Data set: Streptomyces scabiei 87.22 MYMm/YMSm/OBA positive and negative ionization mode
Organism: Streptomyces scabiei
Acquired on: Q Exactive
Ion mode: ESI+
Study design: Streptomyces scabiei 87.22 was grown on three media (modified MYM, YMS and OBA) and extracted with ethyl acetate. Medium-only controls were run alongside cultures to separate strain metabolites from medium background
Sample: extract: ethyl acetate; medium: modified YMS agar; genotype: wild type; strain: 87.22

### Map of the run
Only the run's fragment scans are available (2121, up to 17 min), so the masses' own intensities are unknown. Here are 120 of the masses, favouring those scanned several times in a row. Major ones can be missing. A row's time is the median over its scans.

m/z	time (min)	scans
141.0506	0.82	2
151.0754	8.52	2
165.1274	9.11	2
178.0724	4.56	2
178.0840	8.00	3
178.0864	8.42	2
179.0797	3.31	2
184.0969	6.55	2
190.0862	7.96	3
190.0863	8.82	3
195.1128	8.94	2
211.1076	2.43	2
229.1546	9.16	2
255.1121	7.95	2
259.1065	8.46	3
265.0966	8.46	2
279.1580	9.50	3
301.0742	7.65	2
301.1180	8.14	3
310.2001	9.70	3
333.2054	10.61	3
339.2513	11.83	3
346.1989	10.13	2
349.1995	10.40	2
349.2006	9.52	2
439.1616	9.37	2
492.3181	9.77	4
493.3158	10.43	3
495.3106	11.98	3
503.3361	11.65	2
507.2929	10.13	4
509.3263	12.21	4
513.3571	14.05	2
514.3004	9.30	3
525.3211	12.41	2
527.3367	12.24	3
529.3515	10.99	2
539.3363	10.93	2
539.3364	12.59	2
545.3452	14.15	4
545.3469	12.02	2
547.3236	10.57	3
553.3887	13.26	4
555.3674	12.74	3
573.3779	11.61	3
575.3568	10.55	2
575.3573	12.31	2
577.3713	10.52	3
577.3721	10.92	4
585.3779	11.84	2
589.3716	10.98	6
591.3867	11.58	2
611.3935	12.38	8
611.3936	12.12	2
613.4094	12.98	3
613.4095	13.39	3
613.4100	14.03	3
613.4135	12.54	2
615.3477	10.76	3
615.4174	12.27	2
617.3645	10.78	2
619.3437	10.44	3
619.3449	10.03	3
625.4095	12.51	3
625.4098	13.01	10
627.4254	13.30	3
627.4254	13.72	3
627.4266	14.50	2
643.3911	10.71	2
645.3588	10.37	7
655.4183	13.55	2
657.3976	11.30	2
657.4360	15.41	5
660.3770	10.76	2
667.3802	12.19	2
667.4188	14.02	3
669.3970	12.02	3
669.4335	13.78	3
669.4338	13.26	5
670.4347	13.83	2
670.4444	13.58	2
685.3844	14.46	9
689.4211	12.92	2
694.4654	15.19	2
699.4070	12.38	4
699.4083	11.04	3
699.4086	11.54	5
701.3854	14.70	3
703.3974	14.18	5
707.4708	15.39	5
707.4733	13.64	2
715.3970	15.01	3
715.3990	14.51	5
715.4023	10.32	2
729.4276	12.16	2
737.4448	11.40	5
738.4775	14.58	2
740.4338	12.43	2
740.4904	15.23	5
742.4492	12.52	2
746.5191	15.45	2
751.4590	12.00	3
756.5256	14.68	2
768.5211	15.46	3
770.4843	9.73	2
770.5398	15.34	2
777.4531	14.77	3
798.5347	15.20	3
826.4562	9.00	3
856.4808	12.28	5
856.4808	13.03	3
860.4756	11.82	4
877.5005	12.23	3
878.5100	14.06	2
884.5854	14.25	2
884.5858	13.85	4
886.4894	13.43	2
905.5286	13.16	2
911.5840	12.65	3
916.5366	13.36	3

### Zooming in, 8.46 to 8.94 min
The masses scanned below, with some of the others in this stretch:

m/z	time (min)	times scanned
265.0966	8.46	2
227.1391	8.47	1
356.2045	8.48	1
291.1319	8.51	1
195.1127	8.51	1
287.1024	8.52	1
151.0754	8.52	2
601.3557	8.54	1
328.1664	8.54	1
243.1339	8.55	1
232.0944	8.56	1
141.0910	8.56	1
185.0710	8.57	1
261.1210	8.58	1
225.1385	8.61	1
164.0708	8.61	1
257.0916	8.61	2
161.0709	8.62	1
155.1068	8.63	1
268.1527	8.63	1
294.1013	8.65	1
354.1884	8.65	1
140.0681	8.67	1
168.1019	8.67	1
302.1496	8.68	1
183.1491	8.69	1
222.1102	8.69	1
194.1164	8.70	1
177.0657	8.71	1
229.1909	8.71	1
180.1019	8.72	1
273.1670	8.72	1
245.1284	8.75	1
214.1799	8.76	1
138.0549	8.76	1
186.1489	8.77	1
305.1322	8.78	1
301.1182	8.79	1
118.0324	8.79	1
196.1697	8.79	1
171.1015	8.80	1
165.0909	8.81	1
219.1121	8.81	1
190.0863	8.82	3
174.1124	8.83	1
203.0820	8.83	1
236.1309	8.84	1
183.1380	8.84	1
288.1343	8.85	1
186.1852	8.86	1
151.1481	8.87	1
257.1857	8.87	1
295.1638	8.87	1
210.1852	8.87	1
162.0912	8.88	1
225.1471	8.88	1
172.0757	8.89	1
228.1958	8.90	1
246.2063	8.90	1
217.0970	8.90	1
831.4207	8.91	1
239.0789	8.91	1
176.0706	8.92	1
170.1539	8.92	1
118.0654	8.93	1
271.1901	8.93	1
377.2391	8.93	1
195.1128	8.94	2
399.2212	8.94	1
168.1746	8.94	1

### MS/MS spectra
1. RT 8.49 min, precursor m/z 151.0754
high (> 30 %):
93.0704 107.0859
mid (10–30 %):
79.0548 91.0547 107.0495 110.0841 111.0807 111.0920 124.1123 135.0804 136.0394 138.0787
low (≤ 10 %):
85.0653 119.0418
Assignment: Composition C9H11O2+; not identified further. Confidence 1.00.
Peak formulas, by exact mass:
79.0548 C6H7+ loss of C3H4O2
85.0653 C5H9O+ loss of C4H2O
91.0547 C7H7+ loss of C2H4O2
93.0704 C7H9+ loss of C2H2O2
107.0495 C7H7O+ loss of C2H4O
107.0859 C8H11+ loss of CO2

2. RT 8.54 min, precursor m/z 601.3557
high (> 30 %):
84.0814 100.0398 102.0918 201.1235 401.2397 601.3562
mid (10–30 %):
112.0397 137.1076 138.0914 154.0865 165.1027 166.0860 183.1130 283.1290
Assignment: [M+H]+, C27H48N6O9, O=C1CCC(=O)N(O)CCCCCNC(=O)CCC(=O)N(O)CCCCCNC(=O)CCC(=O)N(O)CCCCCN1, deferrioxamine E [level 2]. (Phenylpropanoids and polyketides / Macrolactams).
Peak formulas, by exact mass:
84.0814 C5H10N+
100.0398 C4H6NO2+
102.0918 C5H12NO+
112.0397 C5H6NO2+
137.1076 C8H13N2+
138.0914 C8H12NO+
154.0865 C8H12NO2+
165.1027 C9H13N2O+
166.0860 C9H12NO2+
183.1130 C9H15N2O2+
201.1235 C9H17N2O3+
283.1290 C13H19N2O5+
401.2397 C18H33N4O6+
601.3562 C27H49N6O9+ precursor

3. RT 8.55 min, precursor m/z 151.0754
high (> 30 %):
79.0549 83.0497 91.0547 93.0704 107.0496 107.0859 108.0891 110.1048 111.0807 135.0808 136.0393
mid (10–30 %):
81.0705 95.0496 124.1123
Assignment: Composition C9H11O2+; not identified further. Confidence 1.00.
Peak formulas, by exact mass:
79.0549 C6H7+ loss of C3H4O2
81.0705 C6H9+ loss of C3H2O2
83.0497 C5H7O+ loss of C4H4O
91.0547 C7H7+ loss of C2H4O2
93.0704 C7H9+ loss of C2H2O2
95.0496 C6H7O+ loss of C3H4O
107.0496 C7H7O+ loss of C2H4O
107.0859 C8H11+ loss of CO2

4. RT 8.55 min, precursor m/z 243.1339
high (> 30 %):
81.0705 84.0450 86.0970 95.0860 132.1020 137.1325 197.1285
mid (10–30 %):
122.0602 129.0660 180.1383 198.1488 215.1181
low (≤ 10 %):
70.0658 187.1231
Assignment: Likely formula C11H18N2O4 ([M+H]+, ion C11H19N2O4+). Confidence 0.84.
Peak formulas, by exact mass:
70.0658 C4H8N+
81.0705 C6H9+
84.0450 C4H6NO+
86.0970 C5H12N+
95.0860 C7H11+
122.0602 C7H8NO+
129.0660 C5H9N2O2+
132.1020 C6H14NO2+
137.1325 C10H17+
197.1285 C10H17N2O2+ loss of CH2O2

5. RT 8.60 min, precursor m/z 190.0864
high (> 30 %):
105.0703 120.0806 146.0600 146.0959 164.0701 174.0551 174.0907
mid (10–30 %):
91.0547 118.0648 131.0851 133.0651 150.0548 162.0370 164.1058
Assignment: Composition C11H12NO2+; not identified further. Confidence 0.99.
Peak formulas, by exact mass:
91.0547 C7H7+ loss of C4H5NO2
105.0703 C8H9+ loss of C3H3NO2
118.0648 C8H8N+ loss of C3H4O2
120.0806 C8H10N+ loss of C3H2O2
131.0851 C10H11+ loss of CHNO2
133.0651 C9H9O+ loss of C2H3NO
146.0600 C9H8NO+ loss of C2H4O
146.0959 C10H12N+ loss of CO2
150.0548 C8H8NO2+ loss of C3H4
164.0701 C9H10NO2+ loss of C2H2
174.0551 C10H8NO2+ loss of CH4

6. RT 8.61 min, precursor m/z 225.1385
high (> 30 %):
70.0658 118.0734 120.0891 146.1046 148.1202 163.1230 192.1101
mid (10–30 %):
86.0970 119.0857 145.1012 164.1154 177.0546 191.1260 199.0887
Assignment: Small ions: 145.1012 C11H13+, 119.0857 C9H11+, 86.0970 C5H12N+. Formula: undetermined. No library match.

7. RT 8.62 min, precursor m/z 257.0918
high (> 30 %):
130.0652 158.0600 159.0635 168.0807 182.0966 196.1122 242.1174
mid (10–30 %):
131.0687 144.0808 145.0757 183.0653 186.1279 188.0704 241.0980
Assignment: Composition C14H13N2O3+; not identified further. A better scan would help confirm this. Confidence 0.98.
Peak formulas, by exact mass:
130.0652 C9H8N+
144.0808 C10H10N+
145.0757 C9H9N2+
158.0600 C10H8NO+ loss of C4H5NO2
168.0807 C12H10N+ loss of C2H3NO3
182.0966 C13H12N+ loss of CHNO3
188.0704 C11H10NO2+ loss of C3H3NO

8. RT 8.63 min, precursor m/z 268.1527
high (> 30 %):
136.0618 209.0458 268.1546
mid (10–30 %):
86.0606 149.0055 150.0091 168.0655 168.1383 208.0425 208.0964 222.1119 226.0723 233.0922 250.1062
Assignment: Precursor loses C2H6O to 222.1119. Small ions: 168.1383 C10H18NO+, 168.0655 C8H10NO3+, 136.0618 C5H6N5+, 86.0606 C4H8NO+. Formula: undetermined. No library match.

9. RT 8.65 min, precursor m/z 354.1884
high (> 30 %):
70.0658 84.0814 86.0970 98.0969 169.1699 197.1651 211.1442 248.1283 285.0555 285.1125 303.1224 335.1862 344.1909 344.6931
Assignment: Small ions: 169.1699 C10H21N2+, 98.0969 C6H12N+, 86.0970 C5H12N+, 84.0814 C5H10N+. Formula: undetermined. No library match.

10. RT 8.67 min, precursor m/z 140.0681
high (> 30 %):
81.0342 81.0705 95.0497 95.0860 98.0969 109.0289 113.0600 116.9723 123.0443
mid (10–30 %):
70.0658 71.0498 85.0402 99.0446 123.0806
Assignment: Small ions: 85.0402 C3H5N2O+. Formula: undetermined. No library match.

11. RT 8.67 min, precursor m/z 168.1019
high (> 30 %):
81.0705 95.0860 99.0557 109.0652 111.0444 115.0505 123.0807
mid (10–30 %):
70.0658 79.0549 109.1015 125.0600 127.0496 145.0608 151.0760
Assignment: Composition C9H14NO2+; not identified further. Confidence 1.00.
Peak formulas, by exact mass:
70.0658 C4H8N+ loss of C5H6O2
79.0549 C6H7+ loss of C3H7NO2
81.0705 C6H9+ loss of C3H5NO2
95.0860 C7H11+ loss of C2H3NO2
109.0652 C7H9O+ loss of C2H5NO
109.1015 C8H13+ loss of CHNO2
111.0444 C6H7O2+ loss of C3H7N
123.0807 C8H11O+ loss of CH3NO
125.0600 C7H9O2+ loss of C2H5N
151.0760 C9H11O2+ loss of NH3

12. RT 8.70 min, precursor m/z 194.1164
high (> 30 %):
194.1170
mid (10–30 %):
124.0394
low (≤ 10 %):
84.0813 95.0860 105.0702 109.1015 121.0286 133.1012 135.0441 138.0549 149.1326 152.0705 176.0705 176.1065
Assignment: Best ion formula, uncertain: C11H16NO2+. Confidence 0.79.
Peak formulas, by exact mass:
84.0813 C5H10N+
95.0860 C7H11+ loss of C4H5NO2
105.0702 C8H9+ loss of C3H7NO2
109.1015 C8H13+ loss of C3H3NO2
121.0286 C7H5O2+ loss of C4H11N
124.0394 C6H6NO2+ loss of C5H10
133.1012 C10H13+ loss of CH3NO2
135.0441 C8H7O2+ loss of C3H9N
138.0549 C7H8NO2+ loss of C4H8
152.0705 C8H10NO2+ loss of C3H6
176.1065 C11H14NO+ loss of H2O
194.1170 C11H16NO2+ precursor

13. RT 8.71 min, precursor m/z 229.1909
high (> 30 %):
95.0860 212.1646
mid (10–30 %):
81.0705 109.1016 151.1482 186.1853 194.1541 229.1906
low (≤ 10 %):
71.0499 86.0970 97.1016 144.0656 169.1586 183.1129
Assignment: Likely formula C12H24N2O2 ([M+H]+, ion C12H25N2O2+). Confidence 0.85.
Peak formulas, by exact mass:
81.0705 C6H9+
95.0860 C7H11+
97.1016 C7H13+
109.1016 C8H13+
151.1482 C11H19+ loss of CH6N2O2
169.1586 C11H21O+ loss of CH4N2O
186.1853 C11H24NO+ loss of HNCO
194.1541 C12H20NO+ loss of H2O + NH3
212.1646 C12H22NO2+ loss of NH3
229.1906 C12H25N2O2+ precursor

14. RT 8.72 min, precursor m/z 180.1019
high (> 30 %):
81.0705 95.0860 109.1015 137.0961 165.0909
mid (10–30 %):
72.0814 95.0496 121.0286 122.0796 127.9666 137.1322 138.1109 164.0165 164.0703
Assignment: Composition C10H14NO2+; not identified further. Confidence 0.98.
Peak formulas, by exact mass:
72.0814 C4H10N+
81.0705 C6H9+ loss of C4H5NO2
95.0496 C6H7O+ loss of C4H7NO
95.0860 C7H11+ loss of C3H3NO2
109.1015 C8H13+ loss of C2HNO2
121.0286 C7H5O2+ loss of C3H9N
137.0961 C9H13O+ loss of HNCO
164.0703 C9H10NO2+ loss of CH4

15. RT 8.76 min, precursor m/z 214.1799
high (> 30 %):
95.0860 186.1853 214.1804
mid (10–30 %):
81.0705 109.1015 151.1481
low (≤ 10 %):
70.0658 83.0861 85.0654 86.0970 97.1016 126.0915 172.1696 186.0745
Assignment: Composition C12H24NO2+; not identified further. Confidence 1.00.
Peak formulas, by exact mass:
81.0705 C6H9+
83.0861 C6H11+
86.0970 C5H12N+
95.0860 C7H11+
97.1016 C7H13+
109.1015 C8H13+
126.0915 C7H12NO+ loss of C5H12O
151.1481 C11H19+ loss of CH5NO2
172.1696 C10H22NO+ loss of C2H2O
186.1853 C11H24NO+ loss of CO
214.1804 C12H24NO2+ precursor

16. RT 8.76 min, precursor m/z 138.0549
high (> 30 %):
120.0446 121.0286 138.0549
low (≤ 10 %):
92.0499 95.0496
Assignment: Composition C7H8NO2+; not identified further. Confidence 1.00.
Peak formulas, by exact mass:
92.0499 C6H6N+ loss of CH2O2
95.0496 C6H7O+ loss of HNCO
120.0446 C7H6NO+ loss of H2O
121.0286 C7H5O2+ loss of NH3
138.0549 C7H8NO2+ precursor

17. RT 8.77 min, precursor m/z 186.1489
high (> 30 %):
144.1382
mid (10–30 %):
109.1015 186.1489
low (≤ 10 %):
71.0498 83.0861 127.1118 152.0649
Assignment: Composition C10H20NO2+; not identified further. Confidence 1.00.
Peak formulas, by exact mass:
83.0861 C6H11+
109.1015 C8H13+ loss of C2H7NO2
127.1118 C8H15O+ loss of C2H5NO
144.1382 C8H18NO+ loss of C2H2O
186.1489 C10H20NO2+ precursor

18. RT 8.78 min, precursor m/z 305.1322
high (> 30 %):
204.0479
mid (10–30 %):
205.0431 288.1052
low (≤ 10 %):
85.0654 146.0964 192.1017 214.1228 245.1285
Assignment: Best ion formula, uncertain: C16H21N2O2S+. Confidence 0.51.
Peak formulas, by exact mass:
85.0654 C5H9O+
204.0479 C11H10NOS+
205.0431 C10H9N2OS+
214.1228 C14H16NO+ loss of C2H5NOS
245.1285 C14H17N2O2+ loss of C2H4S
288.1052 C16H18NO2S+ loss of NH3

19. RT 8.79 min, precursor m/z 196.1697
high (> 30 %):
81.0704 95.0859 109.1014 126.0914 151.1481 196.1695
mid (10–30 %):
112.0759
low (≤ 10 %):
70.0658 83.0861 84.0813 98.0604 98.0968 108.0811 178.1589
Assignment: Composition C12H22NO+; not identified further. Confidence 0.99.
Peak formulas, by exact mass:
81.0704 C6H9+
83.0861 C6H11+
95.0859 C7H11+
98.0604 C5H8NO+ loss of C7H14
98.0968 C6H12N+ loss of C6H10O
108.0811 C7H10N+ loss of C5H12O
109.1014 C8H13+ loss of C4H9NO
112.0759 C6H10NO+ loss of C6H12
126.0914 C7H12NO+ loss of C5H10
151.1481 C11H19+ loss of CH3NO
196.1695 C12H22NO+ precursor

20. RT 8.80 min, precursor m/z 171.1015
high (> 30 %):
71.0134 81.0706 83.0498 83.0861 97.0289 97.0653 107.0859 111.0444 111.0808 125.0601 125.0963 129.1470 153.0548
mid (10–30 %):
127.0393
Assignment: Precursor ion composition C9H15O3+; no structure assigned.
Peak formulas, by exact mass:
71.0134 C3H3O2+
81.0706 C6H9+ loss of C3H6O3
83.0498 C5H7O+ loss of C4H8O2
83.0861 C6H11+ loss of C3H4O3
97.0289 C5H5O2+ loss of C4H10O
97.0653 C6H9O+ loss of C3H6O2
107.0859 C8H11+ loss of CH2O2 + H2O
111.0444 C6H7O2+ loss of C3H8O
111.0808 C7H11O+ loss of C2H4O2
125.0601 C7H9O2+ loss of C2H6O
125.0963 C8H13O+ loss of CH2O2
127.0393 C6H7O3+ loss of C3H8

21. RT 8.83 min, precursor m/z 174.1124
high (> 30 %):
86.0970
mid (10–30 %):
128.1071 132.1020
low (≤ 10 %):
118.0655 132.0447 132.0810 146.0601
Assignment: Tentatively N-acetyl-l-leucine, CC(=O)NC(CC(C)C)C(=O)O or a related isomer (C8H15NO3, [M+H]+). Confidence 0.62. Likely class: Carboxylic acids and derivatives.
Peak formulas, by exact mass:
86.0970 C5H12N+ loss of C3H4O3
128.1071 C7H14NO+ loss of CH2O2
132.1020 C6H14NO2+ loss of C2H2O

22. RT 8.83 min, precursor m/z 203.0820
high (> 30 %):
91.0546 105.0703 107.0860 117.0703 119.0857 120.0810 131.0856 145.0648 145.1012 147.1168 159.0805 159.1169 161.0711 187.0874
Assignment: Precursor loses C2H2O to 161.0711. Small ions: 131.0856 C10H11+, 120.0810 C8H10N+, 119.0857 C9H11+, 117.0703 C9H9+, 107.0860 C8H11+, 105.0703 C8H9+, 91.0546 C7H7+. Formula: undetermined. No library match.

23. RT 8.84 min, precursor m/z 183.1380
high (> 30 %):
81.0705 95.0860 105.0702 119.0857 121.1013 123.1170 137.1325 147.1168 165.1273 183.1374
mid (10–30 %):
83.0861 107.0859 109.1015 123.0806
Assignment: Composition C11H19O2+; not identified further. Confidence 1.00.
Possible structures (probability):
0.11 6-(3-hexenyl)tetrahydro-2H-pyran-2-one, CCC=CCCC1CCCC(=O)O1 as [M+H]+
0.08 CC(O)CCCCCC1CCC(=O)O1 as [M+H-H2O]+ (in silico)
0.03 4-Hydroxy-4-methyl-7-decenoic acid gamma-lactone, CCC=CCCC1(C)CCC(=O)O1 as [M+H]+
0.78 none of these
Peak formulas, by exact mass:
81.0705 C6H9+
83.0861 C6H11+
95.0860 C7H11+ loss of C4H8O2
105.0702 C8H9+
107.0859 C8H11+ loss of C3H8O2
109.1015 C8H13+ loss of C3H6O2
119.0857 C9H11+
121.1013 C9H13+ loss of C2H6O2
123.0806 C8H11O+ loss of C3H8O
123.1170 C9H15+ loss of C2H4O2
137.1325 C10H17+ loss of CH2O2
147.1168 C11H15+ loss of 2 H2O
165.1273 C11H17O+ loss of H2O
183.1374 C11H19O2+ precursor

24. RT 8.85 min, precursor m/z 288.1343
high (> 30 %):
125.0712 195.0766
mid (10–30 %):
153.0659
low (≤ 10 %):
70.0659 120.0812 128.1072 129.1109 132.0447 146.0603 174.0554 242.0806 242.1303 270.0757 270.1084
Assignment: Composition C15H18N3O3+; not identified further. Confidence 1.00.
Peak formulas, by exact mass:
120.0812 C8H10N+
125.0712 C6H9N2O+
128.1072 C7H14NO+
153.0659 C7H9N2O2+
174.0554 C10H8NO2+
195.0766 C9H11N2O3+ loss of C6H7N

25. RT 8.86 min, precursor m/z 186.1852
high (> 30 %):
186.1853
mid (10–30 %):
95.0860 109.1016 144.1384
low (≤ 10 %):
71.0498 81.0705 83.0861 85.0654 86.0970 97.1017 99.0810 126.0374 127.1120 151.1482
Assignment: Composition C11H24NO+; not identified further. Confidence 0.99.
Peak formulas, by exact mass:
71.0498 C4H7O+
81.0705 C6H9+
83.0861 C6H11+
85.0654 C5H9O+
86.0970 C5H12N+
95.0860 C7H11+
97.1017 C7H13+ loss of C4H11NO
99.0810 C6H11O+ loss of C5H13N
109.1016 C8H13+
127.1120 C8H15O+ loss of C3H9N
144.1384 C8H18NO+ loss of C3H6
151.1482 C11H19+ loss of H2O + NH3
186.1853 C11H24NO+ precursor

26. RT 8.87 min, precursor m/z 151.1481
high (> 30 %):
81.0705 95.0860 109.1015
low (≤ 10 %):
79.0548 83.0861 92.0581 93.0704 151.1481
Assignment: Composition C11H19+; not identified further. Confidence 1.00.
Peak formulas, by exact mass:
79.0548 C6H7+ loss of C5H12
81.0705 C6H9+ loss of C5H10
83.0861 C6H11+ loss of C5H8
95.0860 C7H11+ loss of C4H8
109.1015 C8H13+ loss of C3H6
151.1481 C11H19+ precursor

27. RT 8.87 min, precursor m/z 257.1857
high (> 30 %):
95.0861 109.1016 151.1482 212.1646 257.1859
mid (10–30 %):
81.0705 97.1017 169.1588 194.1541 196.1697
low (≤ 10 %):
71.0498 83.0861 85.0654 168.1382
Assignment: Likely formula C13H24N2O3 ([M+H]+, ion C13H25N2O3+). Confidence 0.96. Likely class: Carboxylic acids and derivatives.
Peak formulas, by exact mass:
71.0498 C4H7O+
81.0705 C6H9+
83.0861 C6H11+
85.0654 C5H9O+
95.0861 C7H11+
97.1017 C7H13+
109.1016 C8H13+
151.1482 C11H19+
168.1382 C10H18NO+ loss of C3H7NO2
169.1588 C11H21O+ loss of C2H4N2O2
194.1541 C12H20NO+ loss of CH5NO2
196.1697 C12H22NO+ loss of CH3NO2
212.1646 C12H22NO2+ loss of CH3NO
257.1859 C13H25N2O3+ precursor

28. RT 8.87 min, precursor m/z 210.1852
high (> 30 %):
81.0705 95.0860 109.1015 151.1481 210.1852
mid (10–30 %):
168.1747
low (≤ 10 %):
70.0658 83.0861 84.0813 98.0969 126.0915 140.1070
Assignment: Composition C13H24NO+; not identified further. Confidence 1.00.
Possible structures for C13H23NO [M+H]+ (probability):
0.11 N-[(2E,4E)-undeca-2,4-dienyl]acetamide, CCCCCCC=CC=CCNC(C)=O
0.89 none of these
Peak formulas, by exact mass:
81.0705 C6H9+
83.0861 C6H11+
95.0860 C7H11+
98.0969 C6H12N+
109.1015 C8H13+
151.1481 C11H19+ loss of C2H5NO
168.1747 C11H22N+ loss of C2H2O
210.1852 C13H24NO+ precursor

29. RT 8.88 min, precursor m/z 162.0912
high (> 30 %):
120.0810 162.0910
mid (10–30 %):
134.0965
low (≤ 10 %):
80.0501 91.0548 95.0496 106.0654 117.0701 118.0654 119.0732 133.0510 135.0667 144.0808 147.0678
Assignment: Composition C10H12NO+; not identified further. Confidence 1.00.
Peak formulas, by exact mass:
80.0501 C5H6N+ loss of C5H6O
91.0548 C7H7+ loss of C3H5NO
95.0496 C6H7O+ loss of C4H5N
117.0701 C9H9+ loss of CH3NO
118.0654 C8H8N+ loss of C2H4O
120.0810 C8H10N+ loss of C2H2O
134.0965 C9H12N+ loss of CO
144.0808 C10H10N+ loss of H2O
162.0910 C10H12NO+ precursor

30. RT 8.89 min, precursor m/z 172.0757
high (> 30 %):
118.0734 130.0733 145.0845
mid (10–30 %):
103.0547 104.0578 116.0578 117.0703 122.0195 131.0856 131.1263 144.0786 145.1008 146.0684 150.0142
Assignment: Best ion formula, uncertain: C11H10NO+. Another ion of the same compound would help confirm this. Much of the strong signal is not assigned to this ion.

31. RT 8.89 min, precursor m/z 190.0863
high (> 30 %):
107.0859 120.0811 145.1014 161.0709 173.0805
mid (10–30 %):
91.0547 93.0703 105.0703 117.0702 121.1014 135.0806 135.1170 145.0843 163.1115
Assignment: Best ion formula, uncertain: C11H12NO2+. Much of the strong signal is not assigned to this ion.

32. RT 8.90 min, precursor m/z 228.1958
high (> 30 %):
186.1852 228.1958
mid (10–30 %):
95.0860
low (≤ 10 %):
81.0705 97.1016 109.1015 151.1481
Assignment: Likely formula C13H25NO2 ([M+H]+, ion C13H26NO2+). Confidence 0.96.
Possible structures for C13H25NO2 [M+H]+ (probability):
0.14 N-(9-methyl-8-oxodecyl)acetamide, CC(=O)NCCCCCCCC(=O)C(C)C
0.13 N-(10-oxoundecyl)acetamide, CC(=O)CCCCCCCCCNC(C)=O
0.12 CCCC(O)CC1CCCC(CC(C)=O)N1
0.04 N-(8-oxoundecyl)acetamide, CCCC(=O)CCCCCCCNC(C)=O
0.57 none of these
Peak formulas, by exact mass:
81.0705 C6H9+
95.0860 C7H11+
97.1016 C7H13+
109.1015 C8H13+
151.1481 C11H19+ loss of C2H7NO2
186.1852 C11H24NO+ loss of C2H2O
228.1958 C13H26NO2+ precursor

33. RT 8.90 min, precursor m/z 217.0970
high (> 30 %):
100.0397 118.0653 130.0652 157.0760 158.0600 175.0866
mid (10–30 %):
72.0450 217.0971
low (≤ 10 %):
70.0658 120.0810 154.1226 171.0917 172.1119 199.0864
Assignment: [M+H]+ of C12H12N2O2, probably N-Acetyl-beta-oxotryptamine, CC(=O)NCC(=O)c1c[nH]c2ccccc12. Confidence 0.71. Likely class: Indoles and derivatives.
Possible structures for C12H12N2O2 [M+H]+ (probability):
0.71 N-Acetyl-beta-oxotryptamine, CC(=O)NCC(=O)c1c[nH]c2ccccc12
0.04 N-[(1S)-1-(1H-indol-3-yl)-2-oxoethyl]acetamide, CC(=O)NC(C=O)c1c[nH]c2ccccc12
0.25 none of these
Peak formulas, by exact mass:
72.0450 C3H6NO+
100.0397 C4H6NO2+ (piece *C(=O)CNC(C)=O)
118.0653 C8H8N+ (piece *c1c[nH]c2ccccc12)
130.0652 C9H8N+ indolylmethyl (quinolinium)
157.0760 C10H9N2+ loss of C2H4O2
158.0600 C10H8NO+ (piece *CC(=O)c1c[nH]c2ccccc12)
171.0917 C11H11N2+ loss of CH2O2
175.0866 C10H11N2O+ loss of C2H2O
199.0864 C12H11N2O+ loss of H2O
217.0971 C12H13N2O2+ precursor

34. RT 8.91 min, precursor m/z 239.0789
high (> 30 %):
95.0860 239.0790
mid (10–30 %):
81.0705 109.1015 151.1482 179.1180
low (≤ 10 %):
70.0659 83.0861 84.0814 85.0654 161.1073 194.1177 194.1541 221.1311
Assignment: Appears at about the same time as scan 33, and together they fit one molecule, C12H12N2O2, as [M+H]+ there and [M+Na]+ here. So this ion is probably C12H12N2NaO2+.

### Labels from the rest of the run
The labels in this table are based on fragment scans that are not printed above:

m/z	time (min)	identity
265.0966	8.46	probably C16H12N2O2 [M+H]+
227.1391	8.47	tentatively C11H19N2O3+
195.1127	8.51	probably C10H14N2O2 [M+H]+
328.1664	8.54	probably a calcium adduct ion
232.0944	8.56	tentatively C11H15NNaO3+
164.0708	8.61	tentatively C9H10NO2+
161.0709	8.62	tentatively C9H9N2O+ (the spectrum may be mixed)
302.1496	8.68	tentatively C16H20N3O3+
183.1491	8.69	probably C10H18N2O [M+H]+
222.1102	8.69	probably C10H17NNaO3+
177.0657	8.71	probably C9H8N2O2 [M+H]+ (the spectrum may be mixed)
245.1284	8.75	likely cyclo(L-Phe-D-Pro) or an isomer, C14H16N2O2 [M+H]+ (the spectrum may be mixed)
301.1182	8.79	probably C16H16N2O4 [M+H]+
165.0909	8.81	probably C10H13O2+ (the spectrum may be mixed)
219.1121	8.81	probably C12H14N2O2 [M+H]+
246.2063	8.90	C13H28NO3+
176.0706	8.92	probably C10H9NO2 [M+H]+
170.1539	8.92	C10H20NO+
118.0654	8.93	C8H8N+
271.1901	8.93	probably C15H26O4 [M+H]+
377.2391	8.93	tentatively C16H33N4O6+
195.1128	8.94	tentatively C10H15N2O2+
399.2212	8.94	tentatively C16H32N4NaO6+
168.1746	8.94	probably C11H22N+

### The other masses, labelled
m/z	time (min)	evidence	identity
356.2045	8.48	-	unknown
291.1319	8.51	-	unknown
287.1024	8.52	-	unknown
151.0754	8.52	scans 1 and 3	C9H11O2+
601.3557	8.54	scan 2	putatively deferrioxamine E, C27H48N6O9 [M+H]+
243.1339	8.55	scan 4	probably C11H18N2O4 [M+H]+
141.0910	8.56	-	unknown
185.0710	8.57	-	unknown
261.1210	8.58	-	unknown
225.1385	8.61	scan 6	unknown
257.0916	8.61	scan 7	probably C14H13N2O3+
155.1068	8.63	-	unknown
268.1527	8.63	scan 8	unknown
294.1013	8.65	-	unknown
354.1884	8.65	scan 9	unknown
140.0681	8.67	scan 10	unknown
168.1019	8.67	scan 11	C9H14NO2+
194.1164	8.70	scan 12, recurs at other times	tentatively C11H16NO2+ (perhaps background, or a peak's tail)
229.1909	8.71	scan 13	probably C12H24N2O2 [M+H]+
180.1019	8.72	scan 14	C10H14NO2+
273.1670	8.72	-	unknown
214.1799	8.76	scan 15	C12H24NO2+
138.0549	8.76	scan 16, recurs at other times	C7H8NO2+ (perhaps background, or a peak's tail)
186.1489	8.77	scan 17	C10H20NO2+
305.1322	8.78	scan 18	tentatively C16H21N2O2S+
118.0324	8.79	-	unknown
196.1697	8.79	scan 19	C12H22NO+
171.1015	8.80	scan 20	C9H15O3+
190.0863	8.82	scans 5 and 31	C11H12NO2+
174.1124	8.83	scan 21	tentatively N-acetyl-l-leucine or an isomer, C8H15NO3 [M+H]+
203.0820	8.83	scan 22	unknown
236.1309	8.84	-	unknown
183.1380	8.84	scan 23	C11H19O2+
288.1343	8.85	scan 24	C15H18N3O3+
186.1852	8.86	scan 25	C11H24NO+
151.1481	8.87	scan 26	C11H19+
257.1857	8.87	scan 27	probably C13H24N2O3 [M+H]+
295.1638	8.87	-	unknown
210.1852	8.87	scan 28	C13H24NO+
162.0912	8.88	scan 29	C10H12NO+
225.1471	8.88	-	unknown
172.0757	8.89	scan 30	tentatively C11H10NO+ (the spectrum may be mixed)
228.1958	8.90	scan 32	probably C13H25NO2 [M+H]+
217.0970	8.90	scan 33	likely N-Acetyl-beta-oxotryptamine, C12H12N2O2 [M+H]+
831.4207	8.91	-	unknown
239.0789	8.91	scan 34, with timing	probably [M+Na]+ of the molecule that gives 217.0970 (likely N-Acetyl-beta-oxotryptamine)

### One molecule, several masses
- At 8.90 min, 2 masses probably come from one molecule, likely N-Acetyl-beta-oxotryptamine (C12H12N2O2): 217.0970 [M+H]+ and 239.0789 [M+Na]+.